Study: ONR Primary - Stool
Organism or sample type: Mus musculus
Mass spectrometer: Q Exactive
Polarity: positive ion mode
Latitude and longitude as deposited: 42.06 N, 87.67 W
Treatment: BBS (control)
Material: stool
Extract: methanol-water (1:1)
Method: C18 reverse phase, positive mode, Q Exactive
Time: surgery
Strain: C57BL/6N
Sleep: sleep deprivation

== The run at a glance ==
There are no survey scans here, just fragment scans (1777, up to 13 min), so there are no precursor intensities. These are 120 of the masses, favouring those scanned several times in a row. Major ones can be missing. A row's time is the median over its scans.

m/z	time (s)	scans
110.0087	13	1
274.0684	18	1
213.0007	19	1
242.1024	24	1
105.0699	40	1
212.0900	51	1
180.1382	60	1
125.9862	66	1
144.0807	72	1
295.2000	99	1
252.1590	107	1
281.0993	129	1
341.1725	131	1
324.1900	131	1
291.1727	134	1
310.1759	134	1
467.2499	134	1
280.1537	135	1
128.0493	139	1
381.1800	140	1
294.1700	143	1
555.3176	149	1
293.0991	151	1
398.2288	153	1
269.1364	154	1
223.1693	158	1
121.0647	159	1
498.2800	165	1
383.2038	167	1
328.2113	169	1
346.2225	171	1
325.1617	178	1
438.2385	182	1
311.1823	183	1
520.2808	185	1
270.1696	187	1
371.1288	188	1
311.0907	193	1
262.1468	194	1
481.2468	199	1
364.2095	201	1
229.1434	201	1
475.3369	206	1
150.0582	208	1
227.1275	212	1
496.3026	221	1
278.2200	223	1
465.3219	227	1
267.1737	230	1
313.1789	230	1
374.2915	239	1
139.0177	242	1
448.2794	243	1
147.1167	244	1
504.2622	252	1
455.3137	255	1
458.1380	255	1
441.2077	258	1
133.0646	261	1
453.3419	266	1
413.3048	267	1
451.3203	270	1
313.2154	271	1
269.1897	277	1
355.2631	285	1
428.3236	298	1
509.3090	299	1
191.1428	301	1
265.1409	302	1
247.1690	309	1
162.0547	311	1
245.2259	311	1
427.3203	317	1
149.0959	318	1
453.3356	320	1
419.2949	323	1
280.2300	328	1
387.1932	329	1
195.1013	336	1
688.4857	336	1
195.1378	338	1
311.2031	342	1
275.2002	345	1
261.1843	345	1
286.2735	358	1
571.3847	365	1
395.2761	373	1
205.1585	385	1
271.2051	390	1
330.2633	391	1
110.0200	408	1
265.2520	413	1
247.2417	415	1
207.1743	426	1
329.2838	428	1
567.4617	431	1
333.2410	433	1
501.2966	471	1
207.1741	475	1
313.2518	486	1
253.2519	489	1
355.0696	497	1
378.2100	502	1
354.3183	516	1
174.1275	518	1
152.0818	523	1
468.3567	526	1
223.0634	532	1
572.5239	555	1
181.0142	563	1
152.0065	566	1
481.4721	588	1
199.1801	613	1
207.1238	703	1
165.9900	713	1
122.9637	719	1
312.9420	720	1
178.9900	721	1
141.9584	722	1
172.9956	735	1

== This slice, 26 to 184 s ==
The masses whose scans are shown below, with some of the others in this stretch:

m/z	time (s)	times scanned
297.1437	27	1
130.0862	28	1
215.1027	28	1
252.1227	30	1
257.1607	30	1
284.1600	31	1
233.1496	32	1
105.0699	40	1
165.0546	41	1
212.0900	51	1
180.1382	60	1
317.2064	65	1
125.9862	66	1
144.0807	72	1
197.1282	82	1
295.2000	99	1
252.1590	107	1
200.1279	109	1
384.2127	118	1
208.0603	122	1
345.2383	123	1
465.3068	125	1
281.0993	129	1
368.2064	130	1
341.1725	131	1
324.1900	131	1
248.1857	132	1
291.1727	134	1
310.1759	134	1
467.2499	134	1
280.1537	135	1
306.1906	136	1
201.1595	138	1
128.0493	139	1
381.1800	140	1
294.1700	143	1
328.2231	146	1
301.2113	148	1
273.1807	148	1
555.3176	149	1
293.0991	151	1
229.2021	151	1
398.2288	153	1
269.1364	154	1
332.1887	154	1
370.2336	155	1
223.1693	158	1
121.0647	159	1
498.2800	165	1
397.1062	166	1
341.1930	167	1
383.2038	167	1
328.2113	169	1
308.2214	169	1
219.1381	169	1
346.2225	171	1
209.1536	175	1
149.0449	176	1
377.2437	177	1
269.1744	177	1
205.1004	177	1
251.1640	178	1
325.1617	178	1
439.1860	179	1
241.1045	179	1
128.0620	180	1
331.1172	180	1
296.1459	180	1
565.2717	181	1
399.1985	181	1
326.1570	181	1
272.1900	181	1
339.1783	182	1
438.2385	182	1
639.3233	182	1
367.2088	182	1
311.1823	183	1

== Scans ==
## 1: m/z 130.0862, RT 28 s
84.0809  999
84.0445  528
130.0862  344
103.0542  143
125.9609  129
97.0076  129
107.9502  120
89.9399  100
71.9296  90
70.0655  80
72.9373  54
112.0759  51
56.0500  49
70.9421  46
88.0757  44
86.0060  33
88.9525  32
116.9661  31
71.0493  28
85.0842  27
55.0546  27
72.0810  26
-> Likely formula C6H11NO2 ([M+H]+, ion C6H12NO2+). Confidence 0.97.
Peak formulas, by exact mass:
- m/z 56.0500 C3H6N+ loss of C3H6O2
- m/z 70.0655 C4H8N+ loss of C2H4O2
- m/z 84.0445 C4H6NO+ loss of C2H6O
- m/z 84.0809 C5H10N+ loss of CH2O2
- m/z 88.0757 C4H10NO+ loss of C2H2O
- m/z 112.0759 C6H10NO+ loss of H2O
- m/z 130.0862 C6H12NO2+ (precursor)
Ranked candidates for C6H11NO2 [M+H]+:
- Pipecolic acid, O=C(O)C1CCCCN1: 0.07
- 2-imino-3-methylpentanoic acid, CCC(C)C(=N)C(=O)O: 0.06
- 2-iminohexanoic acid, CCCCC(=N)C(=O)O: 0.05
- not listed: 0.82

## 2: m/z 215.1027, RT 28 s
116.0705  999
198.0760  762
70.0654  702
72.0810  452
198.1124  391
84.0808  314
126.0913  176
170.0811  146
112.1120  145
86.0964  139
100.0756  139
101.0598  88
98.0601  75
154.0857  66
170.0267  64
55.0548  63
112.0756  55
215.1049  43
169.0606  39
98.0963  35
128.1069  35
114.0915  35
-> Likely formula C9H14N2O4 ([M+H]+, ion C9H15N2O4+). Confidence 0.92.
Peak formulas, by exact mass:
- m/z 55.0548 C4H7+ loss of C5H8N2O4
- m/z 70.0654 C4H8N+ loss of C5H7NO4
- m/z 72.0810 C4H10N+ loss of C5H5NO4
- m/z 84.0808 C5H10N+ loss of C4H5NO4
- m/z 86.0964 C5H12N+ loss of C4H3NO4
- m/z 98.0601 C5H8NO+ loss of C4H7NO3
- m/z 100.0756 C5H10NO+ loss of C4H5NO3
- m/z 101.0598 C5H9O2+ loss of C4H6N2O2
- m/z 112.0756 C6H10NO+ loss of C3H5NO3
- m/z 112.1120 C7H14N+ loss of C2HNO4
- m/z 116.0705 C5H10NO2+ loss of C4H5NO2
- m/z 126.0913 C7H12NO+ loss of C2H3NO3
- m/z 154.0857 C8H12NO2+ loss of CH3NO2
- m/z 170.0811 C8H12NO3+ loss of CH3NO
- m/z 198.0760 C9H12NO4+ loss of NH3
- m/z 215.1049 C9H15N2O4+ (precursor)
Ranked candidates for C9H14N2O4 [M+H]+:
- NC(=O)CCC(=O)N1CCCC1C(=O)O (in silico): 0.16
- not listed: 0.84

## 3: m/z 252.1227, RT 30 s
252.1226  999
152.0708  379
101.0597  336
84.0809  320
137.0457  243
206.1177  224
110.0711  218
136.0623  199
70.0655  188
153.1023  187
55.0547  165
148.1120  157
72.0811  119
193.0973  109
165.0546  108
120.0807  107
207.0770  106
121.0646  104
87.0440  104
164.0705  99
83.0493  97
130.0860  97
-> Ion formula C13H18NO4+; adduct and structure open. Confidence 0.98.
Peak formulas, by exact mass:
- m/z 55.0547 C4H7+ loss of C9H11NO4
- m/z 70.0655 C4H8N+ loss of C9H10O4
- m/z 72.0811 C4H10N+ loss of C9H8O4
- m/z 83.0493 C5H7O+ loss of C8H11NO3
- m/z 84.0809 C5H10N+ loss of C8H8O4
- m/z 87.0440 C4H7O2+ loss of C9H11NO2
- m/z 101.0597 C5H9O2+ loss of C8H9NO2
- m/z 120.0807 C8H10N+ loss of C5H8O4
- m/z 121.0646 C8H9O+ loss of C5H9NO3
- m/z 130.0860 C6H12NO2+ loss of C7H6O2
- m/z 148.1120 C10H14N+ loss of C3H4O4
- m/z 152.0708 C8H10NO2+ loss of C5H8O2
- m/z 164.0705 C9H10NO2+ loss of C4H8O2
- m/z 165.0546 C9H9O3+ loss of C4H9NO
- m/z 206.1177 C12H16NO2+ loss of CH2O2
- m/z 252.1226 C13H18NO4+ (precursor)

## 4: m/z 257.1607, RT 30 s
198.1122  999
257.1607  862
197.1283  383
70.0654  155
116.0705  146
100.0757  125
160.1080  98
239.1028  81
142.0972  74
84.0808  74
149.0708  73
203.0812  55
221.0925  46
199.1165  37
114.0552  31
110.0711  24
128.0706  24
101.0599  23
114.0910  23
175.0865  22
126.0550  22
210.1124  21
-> Likely formula C11H20N4O3 ([M+H]+, ion C11H21N4O3+). Confidence 0.96.
Peak formulas, by exact mass:
- m/z 70.0654 C4H8N+ loss of C7H13N3O3
- m/z 84.0808 C5H10N+ loss of C6H11N3O3
- m/z 100.0757 C5H10NO+ loss of C6H11N3O2
- m/z 116.0705 C5H10NO2+ loss of C6H11N3O
- m/z 142.0972 C6H12N3O+ loss of C5H9NO2
- m/z 149.0708 C8H9N2O+
- m/z 160.1080 C6H14N3O2+ loss of C5H7NO
- m/z 197.1283 C10H17N2O2+ loss of CH4N2O
- m/z 198.1122 C10H16NO3+ loss of CH5N3
- m/z 257.1607 C11H21N4O3+ (precursor)
Ranked candidates for C11H20N4O3 [M+H]+:
- N=C(N)NCCCCC(=O)N1CCCC1C(=O)O (in silico): 0.20
- not listed: 0.80

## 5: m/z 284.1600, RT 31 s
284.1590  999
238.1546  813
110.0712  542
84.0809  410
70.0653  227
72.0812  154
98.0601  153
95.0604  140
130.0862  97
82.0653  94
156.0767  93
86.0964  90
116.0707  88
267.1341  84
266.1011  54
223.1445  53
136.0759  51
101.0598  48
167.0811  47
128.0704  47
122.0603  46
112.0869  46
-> Ion formula C13H22N3O4+; adduct and structure open. Confidence 0.99.
Peak formulas, by exact mass:
- m/z 70.0653 C4H8N+
- m/z 72.0812 C4H10N+
- m/z 82.0653 C5H8N+
- m/z 84.0809 C5H10N+
- m/z 86.0964 C5H12N+ loss of C8H10N2O4
- m/z 95.0604 C5H7N2+ loss of C8H15NO4
- m/z 98.0601 C5H8NO+ loss of C8H14N2O3
- m/z 101.0598 C5H9O2+ loss of C8H13N3O2
- m/z 110.0712 C5H8N3+ loss of C8H14O4
- m/z 112.0869 C5H10N3+ loss of C8H12O4
- m/z 116.0707 C5H10NO2+ loss of C8H12N2O2
- m/z 122.0603 C7H8NO+ loss of C6H14N2O3
- m/z 128.0704 C6H10NO2+ loss of C7H12N2O2
- m/z 130.0862 C6H12NO2+ loss of C7H10N2O2
- m/z 136.0759 C8H10NO+ loss of C5H12N2O3
- m/z 156.0767 C6H10N3O2+ loss of C7H12O2
- m/z 167.0811 C8H11N2O2+ loss of C5H11NO2
- m/z 223.1445 C12H19N2O2+ loss of CH3NO2
- m/z 238.1546 C12H20N3O2+ loss of CH2O2
- m/z 267.1341 C13H19N2O4+ loss of NH3
- m/z 284.1590 C13H22N3O4+ (precursor)

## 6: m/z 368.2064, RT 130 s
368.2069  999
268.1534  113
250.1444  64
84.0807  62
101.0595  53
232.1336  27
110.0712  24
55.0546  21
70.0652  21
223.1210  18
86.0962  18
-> Tentative composition C19H30NO6+. Another ion of the same compound would help confirm this. Confidence 0.67.
Peak formulas, by exact mass:
- m/z 55.0546 C4H7+
- m/z 70.0652 C4H8N+
- m/z 84.0807 C5H10N+
- m/z 86.0962 C5H12N+
- m/z 101.0595 C5H9O2+
- m/z 223.1210 C12H17NO3+•
- m/z 232.1336 C14H18NO2+ loss of C5H12O4
- m/z 250.1444 C14H20NO3+ loss of C5H10O3
- m/z 268.1534 C14H22NO4+ loss of C5H8O2
- m/z 368.2069 C19H30NO6+ (precursor)

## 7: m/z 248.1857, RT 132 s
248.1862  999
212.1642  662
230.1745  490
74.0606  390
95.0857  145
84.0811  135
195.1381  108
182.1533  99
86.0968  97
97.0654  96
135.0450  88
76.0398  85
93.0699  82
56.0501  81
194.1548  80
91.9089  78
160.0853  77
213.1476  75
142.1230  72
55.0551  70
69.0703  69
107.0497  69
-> Likely formula C12H25NO4 ([M+H]+, ion C12H26NO4+). Confidence 0.81.
Peak formulas, by exact mass:
- m/z 55.0551 C4H7+ loss of C8H19NO4
- m/z 56.0501 C3H6N+ loss of C9H20O4
- m/z 69.0703 C5H9+ loss of C7H17NO4
- m/z 74.0606 C3H8NO+ loss of C9H18O3
- m/z 76.0398 C2H6NO2+ loss of C10H20O2
- m/z 84.0811 C5H10N+ loss of C7H16O4
- m/z 86.0968 C5H12N+ loss of C7H14O4
- m/z 93.0699 C7H9+
- m/z 95.0857 C7H11+
- m/z 97.0654 C6H9O+
- m/z 107.0497 C7H7O+
- m/z 142.1230 C8H16NO+ loss of C4H10O3
- m/z 182.1533 C11H20NO+
- m/z 194.1548 C12H20NO+ loss of 3 H2O
- m/z 195.1381 C12H19O2+ loss of 2 H2O + NH3
- m/z 212.1642 C12H22NO2+ loss of 2 H2O
- m/z 213.1476 C12H21O3+ loss of H2O + NH3
- m/z 230.1745 C12H24NO3+ loss of H2O
- m/z 248.1862 C12H26NO4+ (precursor)

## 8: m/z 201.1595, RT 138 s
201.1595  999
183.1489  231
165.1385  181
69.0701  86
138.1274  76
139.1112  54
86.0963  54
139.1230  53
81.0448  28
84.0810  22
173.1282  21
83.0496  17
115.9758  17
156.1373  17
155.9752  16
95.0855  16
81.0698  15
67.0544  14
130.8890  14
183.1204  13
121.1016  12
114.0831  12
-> Likely formula C10H20N2O2 ([M+H]+, ion C10H21N2O2+). Confidence 0.84.
Peak formulas, by exact mass:
- m/z 67.0544 C5H7+ loss of C5H14N2O2
- m/z 69.0701 C5H9+ loss of C5H12N2O2
- m/z 81.0448 C4H5N2+
- m/z 81.0698 C6H9+ loss of C4H12N2O2
- m/z 83.0496 C5H7O+ loss of C5H14N2O
- m/z 84.0810 C5H10N+ loss of C5H11NO2
- m/z 86.0963 C5H12N+ loss of C5H9NO2
- m/z 95.0855 C7H11+ loss of C3H10N2O2
- m/z 121.1016 C9H13+
- m/z 138.1274 C9H16N+ loss of CH5NO2
- m/z 139.1112 C9H15O+ loss of CH6N2O
- m/z 139.1230 C8H15N2+ loss of C2H6O2
- m/z 156.1373 C9H18NO+ loss of CH3NO
- m/z 165.1385 C10H17N2+ loss of 2 H2O
- m/z 173.1282 C8H17N2O2+ loss of C2H4
- m/z 183.1489 C10H19N2O+ loss of H2O
- m/z 201.1595 C10H21N2O2+ (precursor)

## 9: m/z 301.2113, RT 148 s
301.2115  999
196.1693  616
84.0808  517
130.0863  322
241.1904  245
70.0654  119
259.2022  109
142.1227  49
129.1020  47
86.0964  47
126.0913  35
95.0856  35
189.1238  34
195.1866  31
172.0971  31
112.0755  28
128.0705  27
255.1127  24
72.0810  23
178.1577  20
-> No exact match. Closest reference: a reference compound, CCCNCCCCC(NC(C)=O)C(=O)O ([M+H]+ 231.1703), shifted by +70.0419 (+C4H6O). Likely C15H28N2O4, observed as [M+H]+. Treat the relationship as a lead only.
Peak formulas, by exact mass:
- m/z 84.0808 C5H10N+
- m/z 86.0964 C5H12N+
- m/z 126.0913 C7H12NO+ loss of C8H17NO3
- m/z 130.0863 C6H12NO2+ loss of C9H17NO2
- m/z 172.0971 C8H14NO3+ loss of C7H15NO
- m/z 196.1693 C12H22NO+ loss of C3H7NO3
- m/z 241.1904 C13H25N2O2+ loss of C2H4O2
- m/z 259.2022 C13H27N2O3+ loss of C2H2O
- m/z 301.2115 C15H29N2O4+ (precursor)

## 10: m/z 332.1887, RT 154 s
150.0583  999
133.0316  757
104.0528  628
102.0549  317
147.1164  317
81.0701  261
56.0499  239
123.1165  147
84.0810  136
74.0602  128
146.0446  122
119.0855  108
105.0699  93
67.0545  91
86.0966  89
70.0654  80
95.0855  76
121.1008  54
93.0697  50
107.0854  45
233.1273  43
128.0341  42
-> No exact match. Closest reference: 3-hydroxydecanoyl methionine, CCCCCCCC(O)CC(=O)NC(CCSC)C(=O)O ([M+H]+ 320.1890), shifted by +12.0000 (+C). That gives C16H29NO4S ([M+H]+). The formula is firmer than the structure.
Peak formulas, by exact mass:
- m/z 56.0499 C3H6N+
- m/z 67.0545 C5H7+
- m/z 81.0701 C6H9+
- m/z 93.0697 C7H9+
- m/z 95.0855 C7H11+
- m/z 102.0549 C4H8NO2+
- m/z 104.0528 C4H10NS+
- m/z 105.0699 C8H9+
- m/z 107.0854 C8H11+
- m/z 119.0855 C9H11+
- m/z 121.1008 C9H13+
- m/z 123.1165 C9H15+
- m/z 133.0316 C5H9O2S+ loss of C11H21NO2
- m/z 147.1164 C11H15+
- m/z 150.0583 C5H12NO2S+ loss of C11H18O2

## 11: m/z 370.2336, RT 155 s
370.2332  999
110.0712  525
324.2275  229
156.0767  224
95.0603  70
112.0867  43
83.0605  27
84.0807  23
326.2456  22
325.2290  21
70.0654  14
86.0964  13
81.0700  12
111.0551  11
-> Tentative composition C18H32N3O5+. Confidence 0.84.
Peak formulas, by exact mass:
- m/z 83.0605 C4H7N2+
- m/z 84.0807 C5H10N+
- m/z 95.0603 C5H7N2+
- m/z 110.0712 C5H8N3+
- m/z 112.0867 C5H10N3+
- m/z 156.0767 C6H10N3O2+
- m/z 324.2275 C17H30N3O3+ loss of CH2O2
- m/z 370.2332 C18H32N3O5+ (precursor)

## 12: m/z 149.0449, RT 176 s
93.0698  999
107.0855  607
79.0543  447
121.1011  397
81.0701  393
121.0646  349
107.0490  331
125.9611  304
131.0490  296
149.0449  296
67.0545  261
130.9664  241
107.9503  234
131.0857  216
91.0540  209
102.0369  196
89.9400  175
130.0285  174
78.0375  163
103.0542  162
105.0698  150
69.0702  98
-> Low-mass fragments fit 91.0540 C7H7+, 79.0543 C6H7+.

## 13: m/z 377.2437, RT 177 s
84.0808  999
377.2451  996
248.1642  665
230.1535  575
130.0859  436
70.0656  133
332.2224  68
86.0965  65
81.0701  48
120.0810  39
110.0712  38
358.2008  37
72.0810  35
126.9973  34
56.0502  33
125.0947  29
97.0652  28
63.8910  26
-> Formula candidates: C21H33N2O4+, score 0.54. If right, neutral C21H32N2O4, [M+H]+. Under C21H33N2O4+: assigned product ions: 332.2224 C20H30NO3+, 248.1642 C15H22NO2+, 230.1535 C15H20NO+, 130.0859 C6H12NO2+, 86.0965 C5H12N+, 84.0808 C5H10N+, 81.0701 C6H9+, 70.0656 C4H8N+. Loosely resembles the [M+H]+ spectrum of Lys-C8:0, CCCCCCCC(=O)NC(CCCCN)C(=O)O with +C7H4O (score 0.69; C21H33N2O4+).

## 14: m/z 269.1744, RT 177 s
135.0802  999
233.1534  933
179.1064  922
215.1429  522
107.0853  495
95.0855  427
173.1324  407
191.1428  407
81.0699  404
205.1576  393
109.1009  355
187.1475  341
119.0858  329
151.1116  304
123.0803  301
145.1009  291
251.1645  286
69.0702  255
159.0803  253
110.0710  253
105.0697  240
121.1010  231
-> Mass differences fit H2O to 251.1645, 2 H2O to 233.1534, 3 H2O to 215.1429, CH2O2 + H2O to 205.1576. Low-mass fragments fit 151.1116 C10H15O+, 135.0802 C9H11O+, 123.0803 C8H11O+, 121.1010 C9H13+, 119.0858 C9H11+, 110.0710 C5H8N3+, 109.1009 C8H13+, 107.0853 C8H11+, 105.0697 C8H9+, 95.0855 C7H11+, 81.0699 C6H9+, 69.0702 C5H9+.

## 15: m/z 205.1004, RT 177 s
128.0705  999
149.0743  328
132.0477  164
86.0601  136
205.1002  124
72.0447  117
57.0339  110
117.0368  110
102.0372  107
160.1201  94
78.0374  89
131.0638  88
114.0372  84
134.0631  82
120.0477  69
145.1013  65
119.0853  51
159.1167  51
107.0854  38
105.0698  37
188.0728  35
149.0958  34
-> Likely formula C8H16N2O2S ([M+H]+, ion C8H17N2O2S+). Confidence 0.92.
Peak formulas, by exact mass:
- m/z 57.0339 C3H5O+ loss of C5H12N2OS
- m/z 72.0447 C3H6NO+ loss of C5H11NOS
- m/z 78.0374 C2H8NS+ loss of C6H9NO2
- m/z 86.0601 C4H8NO+ loss of C4H9NOS
- m/z 102.0372 C4H8NS+ loss of C4H9NO2
- m/z 114.0372 C5H8NS+ loss of C3H9NO2
- m/z 117.0368 C5H9OS+ loss of C3H8N2O
- m/z 120.0477 C4H10NOS+ loss of C4H7NO
- m/z 128.0705 C6H10NO2+ loss of C2H7NS
- m/z 131.0638 C5H11N2S+ loss of C3H6O2
- m/z 132.0477 C5H10NOS+ loss of C3H7NO
- m/z 134.0631 C5H12NOS+ loss of C3H5NO
- m/z 149.0743 C5H13N2OS+ loss of C3H4O
- m/z 205.1002 C8H17N2O2S+ (precursor)
Ranked candidates for C8H16N2O2S [M+H]+:
- CCC(=O)NCCC(=O)NCCS (in silico): 0.10
- not listed: 0.90

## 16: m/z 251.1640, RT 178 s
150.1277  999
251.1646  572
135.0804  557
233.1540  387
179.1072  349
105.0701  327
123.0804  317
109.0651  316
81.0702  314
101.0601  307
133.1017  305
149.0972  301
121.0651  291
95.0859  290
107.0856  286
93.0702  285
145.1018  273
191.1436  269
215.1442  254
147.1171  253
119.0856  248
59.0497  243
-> Mass differences fit H2O to 233.1540, 2 H2O to 215.1442, C2H4O2 to 191.1436. Low-mass fragments fit 147.1171 C11H15+, 135.0804 C9H11O+, 133.1017 C10H13+, 123.0804 C8H11O+, 121.0651 C8H9O+, 119.0856 C9H11+, 109.0651 C7H9O+, 107.0856 C8H11+, 105.0701 C8H9+, 101.0601 C5H9O2+, 95.0859 C7H11+, 93.0702 C7H9+, 81.0702 C6H9+, 59.0497 C3H7O+.

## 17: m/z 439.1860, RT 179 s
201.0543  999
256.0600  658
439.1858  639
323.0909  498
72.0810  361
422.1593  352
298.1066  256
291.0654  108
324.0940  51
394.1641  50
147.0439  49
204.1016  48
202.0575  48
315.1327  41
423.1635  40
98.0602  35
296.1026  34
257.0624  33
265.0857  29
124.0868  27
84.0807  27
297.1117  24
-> Likely formula C24H26N2O6 ([M+H]+, ion C24H27N2O6+). Confidence 0.87.
Peak formulas, by exact mass:
- m/z 72.0810 C4H10N+
- m/z 147.0439 C9H7O2+
- m/z 201.0543 C12H9O3+
- m/z 204.1016 C12H14NO2+
- m/z 256.0600 C14H10NO4+ loss of C10H17NO2
- m/z 291.0654 C18H11O4+ loss of C6H16N2O2
- m/z 298.1066 C17H16NO4+ loss of C7H11NO2
- m/z 315.1327 C17H19N2O4+ loss of C7H8O2
- m/z 323.0909 C19H15O5+ loss of C5H12N2O
- m/z 394.1641 C23H24NO5+ loss of CH3NO
- m/z 422.1593 C24H24NO6+ loss of NH3
- m/z 439.1858 C24H27N2O6+ (precursor)

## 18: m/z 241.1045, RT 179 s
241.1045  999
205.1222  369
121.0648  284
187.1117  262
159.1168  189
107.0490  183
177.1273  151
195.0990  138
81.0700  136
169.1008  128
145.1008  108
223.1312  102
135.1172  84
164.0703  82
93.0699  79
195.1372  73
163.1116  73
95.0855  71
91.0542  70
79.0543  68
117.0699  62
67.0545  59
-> Tentative composition C10H18NaO5+. Another ion of the same compound would help confirm this.

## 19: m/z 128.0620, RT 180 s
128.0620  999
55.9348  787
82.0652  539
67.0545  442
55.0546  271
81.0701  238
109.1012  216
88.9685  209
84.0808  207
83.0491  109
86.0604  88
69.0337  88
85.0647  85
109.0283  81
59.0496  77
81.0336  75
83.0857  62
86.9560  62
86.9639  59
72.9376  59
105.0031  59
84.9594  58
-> Likely inorganic or metal-containing ion. This scan alone may not settle the call. Confidence 0.78.

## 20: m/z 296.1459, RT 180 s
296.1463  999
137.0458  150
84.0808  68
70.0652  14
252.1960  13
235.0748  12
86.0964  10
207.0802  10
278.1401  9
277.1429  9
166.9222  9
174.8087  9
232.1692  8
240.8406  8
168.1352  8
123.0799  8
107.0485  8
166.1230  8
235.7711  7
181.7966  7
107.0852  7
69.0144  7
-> Tentative composition C19H22NS+. This scan alone may not settle the call.

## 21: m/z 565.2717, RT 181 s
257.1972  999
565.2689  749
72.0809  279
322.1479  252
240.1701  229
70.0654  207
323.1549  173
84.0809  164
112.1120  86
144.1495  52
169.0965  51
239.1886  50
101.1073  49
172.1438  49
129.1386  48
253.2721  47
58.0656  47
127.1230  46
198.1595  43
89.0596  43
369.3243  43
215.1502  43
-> Low-mass fragments fit 144.1495 C7H18N3+, 112.1120 C7H14N+, 84.0809 C5H10N+, 72.0809 C4H10N+, 70.0654 C4H8N+. Formula candidates: C23H41N4O12+, score 0.10.

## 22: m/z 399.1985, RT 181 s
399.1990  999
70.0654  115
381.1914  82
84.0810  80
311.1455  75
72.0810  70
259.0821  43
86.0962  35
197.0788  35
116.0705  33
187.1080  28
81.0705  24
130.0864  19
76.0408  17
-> Low-mass fragments fit 130.0864 C6H12NO2+, 116.0705 C5H10NO2+, 86.0962 C5H12N+, 84.0810 C5H10N+, 72.0810 C4H10N+, 70.0654 C4H8N+.

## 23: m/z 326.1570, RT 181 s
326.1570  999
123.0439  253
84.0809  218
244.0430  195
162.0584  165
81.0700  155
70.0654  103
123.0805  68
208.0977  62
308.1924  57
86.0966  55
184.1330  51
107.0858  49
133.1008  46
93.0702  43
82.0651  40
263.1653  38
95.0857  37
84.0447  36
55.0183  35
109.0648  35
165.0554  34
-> Low-mass fragments fit 133.1008 C10H13+, 123.0805 C8H11O+, 123.0439 C7H7O2+, 109.0648 C7H9O+, 107.0858 C8H11+, 95.0857 C7H11+, 93.0702 C7H9+, 86.0966 C5H12N+, 84.0809 C5H10N+, 84.0447 C4H6NO+, 82.0651 C5H8N+, 81.0700 C6H9+, 70.0654 C4H8N+, 55.0183 C3H3O+.

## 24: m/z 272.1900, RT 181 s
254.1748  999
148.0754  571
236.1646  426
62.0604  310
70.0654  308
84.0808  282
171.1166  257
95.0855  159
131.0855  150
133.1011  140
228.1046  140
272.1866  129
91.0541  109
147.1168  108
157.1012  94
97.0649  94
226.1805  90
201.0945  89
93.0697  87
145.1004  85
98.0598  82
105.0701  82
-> Low-mass fragments fit 95.0855 C7H11+, 93.0697 C7H9+, 84.0808 C5H10N+, 70.0654 C4H8N+, 62.0604 C2H8NO+.

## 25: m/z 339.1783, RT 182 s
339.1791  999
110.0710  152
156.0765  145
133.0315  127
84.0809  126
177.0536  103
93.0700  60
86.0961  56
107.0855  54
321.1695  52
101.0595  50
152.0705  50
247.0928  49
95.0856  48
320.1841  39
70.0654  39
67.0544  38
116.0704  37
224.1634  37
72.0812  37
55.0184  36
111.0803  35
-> Low-mass fragments fit 156.0765 C6H10N3O2+, 152.0705 C8H10NO2+, 116.0704 C5H10NO2+, 111.0803 C7H11O+, 110.0710 C5H8N3+, 107.0855 C8H11+, 101.0595 C5H9O2+, 95.0856 C7H11+, 93.0700 C7H9+, 86.0961 C5H12N+, 84.0809 C5H10N+, 72.0812 C4H10N+, 70.0654 C4H8N+, 67.0544 C5H7+, 55.0184 C3H3O+.

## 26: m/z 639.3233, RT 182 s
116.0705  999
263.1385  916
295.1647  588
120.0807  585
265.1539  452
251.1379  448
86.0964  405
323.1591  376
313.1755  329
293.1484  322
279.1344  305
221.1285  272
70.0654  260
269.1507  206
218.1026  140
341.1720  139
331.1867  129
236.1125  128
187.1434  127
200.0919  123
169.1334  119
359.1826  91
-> Likely formula C30H46N4O11 ([M+H]+, ion C30H47N4O11+). Confidence 0.95.
Peak formulas, by exact mass:
- m/z 70.0654 C4H8N+
- m/z 86.0964 C5H12N+
- m/z 116.0705 C5H10NO2+
- m/z 120.0807 C8H10N+
- m/z 169.1334 C9H17N2O+
- m/z 187.1434 C9H19N2O2+
- m/z 200.0919 C9H14NO4+
- m/z 218.1026 C9H16NO5+
- m/z 221.1285 C12H17N2O2+
- m/z 236.1125 C9H18NO6+
- m/z 251.1379 C13H19N2O3+
- m/z 263.1385 C14H19N2O3+
- m/z 265.1539 C14H21N2O3+
- m/z 279.1344 C14H19N2O4+
- m/z 293.1484 C15H21N2O4+
- m/z 295.1647 C15H23N2O4+
- m/z 313.1755 C15H25N2O5+
- m/z 323.1591 C16H23N2O5+
- m/z 331.1867 C15H27N2O6+
- m/z 341.1720 C16H25N2O6+
- m/z 359.1826 C16H27N2O7+
Ranked candidates for C30H46N4O11 [M+H]+:
- CC(C)CC(NC(=O)C(NCC(=O)C(O)C(O)C(O)CO)C(C)O)C(=O)NC(Cc1ccccc1)C(=O)N1CCCC1C(=O)O (in silico): 0.18
- not listed: 0.82

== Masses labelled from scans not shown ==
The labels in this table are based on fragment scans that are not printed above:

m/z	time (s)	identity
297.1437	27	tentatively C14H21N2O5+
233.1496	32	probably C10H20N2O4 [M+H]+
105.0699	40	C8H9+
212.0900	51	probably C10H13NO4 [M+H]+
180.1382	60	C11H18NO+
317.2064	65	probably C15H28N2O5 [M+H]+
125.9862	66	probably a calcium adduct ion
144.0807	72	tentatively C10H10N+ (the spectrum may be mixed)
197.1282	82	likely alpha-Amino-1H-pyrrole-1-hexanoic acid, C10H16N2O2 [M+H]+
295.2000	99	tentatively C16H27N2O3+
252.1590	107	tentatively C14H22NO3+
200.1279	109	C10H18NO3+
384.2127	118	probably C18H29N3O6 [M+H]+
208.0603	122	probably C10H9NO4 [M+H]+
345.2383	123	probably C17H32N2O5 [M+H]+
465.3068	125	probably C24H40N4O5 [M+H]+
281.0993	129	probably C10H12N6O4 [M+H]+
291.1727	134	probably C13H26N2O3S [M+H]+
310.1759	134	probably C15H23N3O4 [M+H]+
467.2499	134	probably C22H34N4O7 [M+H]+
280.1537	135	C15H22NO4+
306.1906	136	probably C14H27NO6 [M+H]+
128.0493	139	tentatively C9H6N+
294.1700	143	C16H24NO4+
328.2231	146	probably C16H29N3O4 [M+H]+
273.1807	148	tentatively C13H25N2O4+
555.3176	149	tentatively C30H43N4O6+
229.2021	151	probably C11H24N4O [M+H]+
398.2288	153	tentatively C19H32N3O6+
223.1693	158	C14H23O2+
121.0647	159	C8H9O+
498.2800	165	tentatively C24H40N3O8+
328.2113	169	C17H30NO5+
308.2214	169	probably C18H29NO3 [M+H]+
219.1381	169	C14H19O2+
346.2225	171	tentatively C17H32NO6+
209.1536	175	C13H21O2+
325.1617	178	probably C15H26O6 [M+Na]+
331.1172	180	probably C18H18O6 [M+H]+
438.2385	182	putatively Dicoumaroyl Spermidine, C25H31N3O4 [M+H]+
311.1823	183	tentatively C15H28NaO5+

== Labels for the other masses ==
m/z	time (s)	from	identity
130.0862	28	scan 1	probably C6H11NO2 [M+H]+
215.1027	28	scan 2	probably C9H14N2O4 [M+H]+
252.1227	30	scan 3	C13H18NO4+
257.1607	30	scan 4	probably C11H20N4O3 [M+H]+
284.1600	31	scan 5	C13H22N3O4+
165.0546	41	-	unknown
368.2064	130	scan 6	tentatively C19H30NO6+
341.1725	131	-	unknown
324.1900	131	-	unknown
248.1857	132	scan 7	probably C12H25NO4 [M+H]+
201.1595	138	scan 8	probably C10H20N2O2 [M+H]+
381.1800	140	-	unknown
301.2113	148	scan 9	probably C15H28N2O4 [M+H]+
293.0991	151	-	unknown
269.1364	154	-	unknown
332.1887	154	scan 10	probably C16H29NO4S [M+H]+
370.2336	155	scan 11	tentatively C18H32N3O5+
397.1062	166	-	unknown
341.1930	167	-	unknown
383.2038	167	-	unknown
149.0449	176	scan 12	unknown
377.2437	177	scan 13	unknown
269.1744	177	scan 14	unknown
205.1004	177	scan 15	probably C8H16N2O2S [M+H]+
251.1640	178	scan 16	unknown
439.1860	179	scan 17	probably C24H26N2O6 [M+H]+
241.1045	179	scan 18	tentatively C10H18NaO5+
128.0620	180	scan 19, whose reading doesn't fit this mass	unknown
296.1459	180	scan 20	tentatively C19H22NS+
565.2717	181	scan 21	unknown
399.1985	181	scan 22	unknown
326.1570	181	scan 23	unknown
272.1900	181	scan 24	unknown
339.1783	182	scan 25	unknown
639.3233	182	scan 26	probably C30H46N4O11 [M+H]+
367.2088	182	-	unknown